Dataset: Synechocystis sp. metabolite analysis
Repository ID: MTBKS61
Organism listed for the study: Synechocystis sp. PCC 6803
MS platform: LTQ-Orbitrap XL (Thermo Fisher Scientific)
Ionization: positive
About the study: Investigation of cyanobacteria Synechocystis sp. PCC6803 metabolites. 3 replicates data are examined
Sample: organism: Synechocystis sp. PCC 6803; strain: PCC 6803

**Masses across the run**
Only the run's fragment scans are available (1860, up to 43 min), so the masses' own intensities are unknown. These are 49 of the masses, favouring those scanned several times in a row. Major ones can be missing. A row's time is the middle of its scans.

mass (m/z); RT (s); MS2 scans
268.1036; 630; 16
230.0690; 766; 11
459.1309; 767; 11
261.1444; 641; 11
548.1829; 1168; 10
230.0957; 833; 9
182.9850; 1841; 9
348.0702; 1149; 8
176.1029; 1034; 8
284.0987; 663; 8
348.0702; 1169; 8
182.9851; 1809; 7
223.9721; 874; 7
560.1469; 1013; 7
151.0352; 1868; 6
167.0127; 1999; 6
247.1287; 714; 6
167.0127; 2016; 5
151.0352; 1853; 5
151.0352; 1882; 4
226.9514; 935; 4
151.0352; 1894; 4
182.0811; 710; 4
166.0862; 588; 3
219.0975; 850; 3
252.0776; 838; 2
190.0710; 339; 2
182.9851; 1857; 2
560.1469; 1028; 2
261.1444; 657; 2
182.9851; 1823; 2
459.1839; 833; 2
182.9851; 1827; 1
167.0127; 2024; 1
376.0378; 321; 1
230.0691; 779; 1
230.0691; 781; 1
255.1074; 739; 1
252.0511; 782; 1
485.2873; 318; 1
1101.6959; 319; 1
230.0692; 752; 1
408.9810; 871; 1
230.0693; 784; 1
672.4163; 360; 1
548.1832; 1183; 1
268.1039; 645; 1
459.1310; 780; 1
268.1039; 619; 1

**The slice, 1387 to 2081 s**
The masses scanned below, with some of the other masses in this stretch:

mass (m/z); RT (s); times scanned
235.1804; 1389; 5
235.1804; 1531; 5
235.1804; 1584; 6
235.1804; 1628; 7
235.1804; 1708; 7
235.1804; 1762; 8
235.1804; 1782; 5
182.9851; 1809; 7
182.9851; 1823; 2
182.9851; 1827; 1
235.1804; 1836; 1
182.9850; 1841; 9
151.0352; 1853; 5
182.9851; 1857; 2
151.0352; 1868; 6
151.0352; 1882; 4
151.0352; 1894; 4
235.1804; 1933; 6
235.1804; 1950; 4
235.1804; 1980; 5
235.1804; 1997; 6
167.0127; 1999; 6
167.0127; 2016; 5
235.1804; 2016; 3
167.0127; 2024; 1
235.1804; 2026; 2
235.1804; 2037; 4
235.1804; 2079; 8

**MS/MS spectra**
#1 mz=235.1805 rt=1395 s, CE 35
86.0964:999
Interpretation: C14H23N2O+; most likely C14H22N2O as [M+H]+. No structure assigned. A better scan would help confirm this. Estimated probability 0.85.
Fragment ions: m/z 86.0964 C5H12N+

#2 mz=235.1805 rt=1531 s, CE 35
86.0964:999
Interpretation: C14H23N2O+; most likely C14H22N2O as [M+H]+. No structure assigned. Estimated probability 0.92.
Fragment ions: m/z 86.0964 C5H12N+

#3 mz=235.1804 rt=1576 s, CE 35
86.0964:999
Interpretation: C14H23N2O+; most likely C14H22N2O as [M+H]+. No structure assigned. Estimated probability 0.99.
Fragment ions: m/z 86.0964 C5H12N+

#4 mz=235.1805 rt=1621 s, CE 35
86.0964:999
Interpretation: C14H23N2O+; most likely C14H22N2O as [M+H]+. No structure assigned. Estimated probability 0.92.
Fragment ions: m/z 86.0964 C5H12N+

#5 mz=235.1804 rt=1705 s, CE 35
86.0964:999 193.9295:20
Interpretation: C14H23N2O+; most likely C14H22N2O as [M+H]+. No structure assigned. Estimated probability 0.92.
Fragment ions: m/z 86.0964 C5H12N+

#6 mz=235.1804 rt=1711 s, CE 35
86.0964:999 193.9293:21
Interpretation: C14H23N2O+; most likely C14H22N2O as [M+H]+. No structure assigned. Estimated probability 0.99.
Fragment ions: m/z 86.0964 C5H12N+

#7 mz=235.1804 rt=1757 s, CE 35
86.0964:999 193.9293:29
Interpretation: C14H23N2O+; most likely C14H22N2O as [M+H]+. No structure assigned. Estimated probability 0.99.
Fragment ions: m/z 86.0964 C5H12N+

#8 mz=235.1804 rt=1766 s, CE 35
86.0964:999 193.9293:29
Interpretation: C14H23N2O+; most likely C14H22N2O as [M+H]+. No structure assigned. Estimated probability 0.99.
Fragment ions: m/z 86.0964 C5H12N+

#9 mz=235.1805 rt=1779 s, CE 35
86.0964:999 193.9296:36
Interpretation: C14H23N2O+; most likely C14H22N2O as [M+H]+. No structure assigned. Estimated probability 0.99.
Fragment ions: m/z 86.0964 C5H12N+

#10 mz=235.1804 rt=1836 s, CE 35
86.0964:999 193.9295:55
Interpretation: C14H23N2O+; most likely C14H22N2O as [M+H]+. No structure assigned. Estimated probability 0.92.
Fragment ions: m/z 86.0964 C5H12N+

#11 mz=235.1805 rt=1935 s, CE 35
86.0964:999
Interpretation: C14H23N2O+; most likely C14H22N2O as [M+H]+. No structure assigned. Estimated probability 0.92.
Fragment ions: m/z 86.0964 C5H12N+

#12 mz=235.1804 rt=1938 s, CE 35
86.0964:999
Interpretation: C14H23N2O+; most likely C14H22N2O as [M+H]+. No structure assigned. Estimated probability 0.92.
Fragment ions: m/z 86.0964 C5H12N+

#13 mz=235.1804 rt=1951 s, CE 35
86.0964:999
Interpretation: C14H23N2O+; most likely C14H22N2O as [M+H]+. No structure assigned. Estimated probability 0.92.
Fragment ions: m/z 86.0964 C5H12N+

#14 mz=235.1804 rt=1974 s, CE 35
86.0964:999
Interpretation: C14H23N2O+; most likely C14H22N2O as [M+H]+. No structure assigned. Estimated probability 0.92.
Fragment ions: m/z 86.0964 C5H12N+

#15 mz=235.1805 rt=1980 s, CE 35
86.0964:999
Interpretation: C14H23N2O+; most likely C14H22N2O as [M+H]+. No structure assigned. Estimated probability 0.92.
Fragment ions: m/z 86.0964 C5H12N+

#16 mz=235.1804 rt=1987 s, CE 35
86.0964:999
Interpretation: C14H23N2O+; most likely C14H22N2O as [M+H]+. No structure assigned. Estimated probability 0.92.
Fragment ions: m/z 86.0964 C5H12N+

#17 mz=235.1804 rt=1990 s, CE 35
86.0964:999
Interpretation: C14H23N2O+; most likely C14H22N2O as [M+H]+. No structure assigned. Estimated probability 0.99.
Fragment ions: m/z 86.0964 C5H12N+

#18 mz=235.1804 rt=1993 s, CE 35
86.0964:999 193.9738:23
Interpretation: C14H23N2O+; most likely C14H22N2O as [M+H]+. No structure assigned. Estimated probability 0.92.
Fragment ions: m/z 86.0964 C5H12N+

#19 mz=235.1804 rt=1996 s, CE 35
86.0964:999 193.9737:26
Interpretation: C14H23N2O+; most likely C14H22N2O as [M+H]+. No structure assigned. Estimated probability 0.99.
Fragment ions: m/z 86.0964 C5H12N+

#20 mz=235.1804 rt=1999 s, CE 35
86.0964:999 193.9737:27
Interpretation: C14H23N2O+; most likely C14H22N2O as [M+H]+. No structure assigned. Estimated probability 0.99.
Fragment ions: m/z 86.0964 C5H12N+

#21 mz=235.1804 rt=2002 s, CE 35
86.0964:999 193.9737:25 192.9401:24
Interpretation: C14H23N2O+; most likely C14H22N2O as [M+H]+. No structure assigned. Estimated probability 0.99.
Fragment ions: m/z 86.0964 C5H12N+

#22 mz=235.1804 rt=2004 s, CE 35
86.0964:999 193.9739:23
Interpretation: C14H23N2O+; most likely C14H22N2O as [M+H]+. No structure assigned. Estimated probability 0.99.
Fragment ions: m/z 86.0964 C5H12N+

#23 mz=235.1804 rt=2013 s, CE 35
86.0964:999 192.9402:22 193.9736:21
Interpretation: C14H23N2O+; most likely C14H22N2O as [M+H]+. No structure assigned. Estimated probability 0.99.
Fragment ions: m/z 86.0964 C5H12N+

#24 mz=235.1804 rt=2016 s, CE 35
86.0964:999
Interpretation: C14H23N2O+; most likely C14H22N2O as [M+H]+. No structure assigned. Estimated probability 0.99.
Fragment ions: m/z 86.0964 C5H12N+

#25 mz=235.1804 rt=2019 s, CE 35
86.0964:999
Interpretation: C14H23N2O+; most likely C14H22N2O as [M+H]+. No structure assigned. Estimated probability 0.99.
Fragment ions: m/z 86.0964 C5H12N+

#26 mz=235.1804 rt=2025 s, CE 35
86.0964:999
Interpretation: C14H23N2O+; most likely C14H22N2O as [M+H]+. No structure assigned. Estimated probability 0.92.
Fragment ions: m/z 86.0964 C5H12N+

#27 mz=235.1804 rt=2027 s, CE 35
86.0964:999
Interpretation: C14H23N2O+; most likely C14H22N2O as [M+H]+. No structure assigned. Estimated probability 0.99.
Fragment ions: m/z 86.0964 C5H12N+

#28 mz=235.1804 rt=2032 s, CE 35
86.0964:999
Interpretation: C14H23N2O+; most likely C14H22N2O as [M+H]+. No structure assigned. Estimated probability 0.92.
Fragment ions: m/z 86.0964 C5H12N+

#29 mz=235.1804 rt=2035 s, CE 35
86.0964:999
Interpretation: C14H23N2O+; most likely C14H22N2O as [M+H]+. No structure assigned. Estimated probability 0.99.
Fragment ions: m/z 86.0964 C5H12N+

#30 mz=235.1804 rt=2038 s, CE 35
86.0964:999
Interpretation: C14H23N2O+; most likely C14H22N2O as [M+H]+. No structure assigned. Estimated probability 0.92.
Fragment ions: m/z 86.0964 C5H12N+

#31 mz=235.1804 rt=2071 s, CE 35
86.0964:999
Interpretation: C14H23N2O+; most likely C14H22N2O as [M+H]+. No structure assigned. A better scan would help confirm this. Estimated probability 0.85.
Fragment ions: m/z 86.0964 C5H12N+

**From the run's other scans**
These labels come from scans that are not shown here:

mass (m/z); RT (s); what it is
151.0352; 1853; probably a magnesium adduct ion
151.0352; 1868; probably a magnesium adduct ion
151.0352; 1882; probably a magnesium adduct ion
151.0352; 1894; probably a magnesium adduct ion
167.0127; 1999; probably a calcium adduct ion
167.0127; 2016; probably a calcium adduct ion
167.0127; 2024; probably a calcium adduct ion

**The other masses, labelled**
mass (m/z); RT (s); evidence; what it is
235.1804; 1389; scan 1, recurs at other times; probably C14H22N2O [M+H]+ (perhaps background, or a peak's tail)
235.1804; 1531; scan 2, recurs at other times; probably C14H22N2O [M+H]+ (perhaps background, or a peak's tail)
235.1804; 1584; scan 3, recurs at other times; probably C14H22N2O [M+H]+ (perhaps background, or a peak's tail)
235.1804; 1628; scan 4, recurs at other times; probably C14H22N2O [M+H]+ (perhaps background, or a peak's tail)
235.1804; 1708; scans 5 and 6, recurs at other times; probably C14H22N2O [M+H]+ (perhaps background, or a peak's tail)
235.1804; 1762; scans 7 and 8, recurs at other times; probably C14H22N2O [M+H]+ (perhaps background, or a peak's tail)
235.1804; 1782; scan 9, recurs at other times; probably C14H22N2O [M+H]+ (perhaps background, or a peak's tail)
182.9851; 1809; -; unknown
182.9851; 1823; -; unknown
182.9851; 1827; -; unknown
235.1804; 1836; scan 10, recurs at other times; probably C14H22N2O [M+H]+ (perhaps background, or a peak's tail)
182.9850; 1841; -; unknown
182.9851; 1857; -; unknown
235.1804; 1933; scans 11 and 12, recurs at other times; probably C14H22N2O [M+H]+ (perhaps background, or a peak's tail)
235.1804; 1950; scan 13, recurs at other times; probably C14H22N2O [M+H]+ (perhaps background, or a peak's tail)
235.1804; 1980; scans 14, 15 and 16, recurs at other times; probably C14H22N2O [M+H]+ (perhaps background, or a peak's tail)
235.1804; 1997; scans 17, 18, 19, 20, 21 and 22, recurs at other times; probably C14H22N2O [M+H]+ (perhaps background, or a peak's tail)
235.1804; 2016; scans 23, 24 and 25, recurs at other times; probably C14H22N2O [M+H]+ (perhaps background, or a peak's tail)
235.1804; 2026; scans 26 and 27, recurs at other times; probably C14H22N2O [M+H]+ (perhaps background, or a peak's tail)
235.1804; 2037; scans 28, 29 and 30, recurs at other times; probably C14H22N2O [M+H]+ (perhaps background, or a peak's tail)
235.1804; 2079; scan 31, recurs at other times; probably C14H22N2O [M+H]+ (perhaps background, or a peak's tail)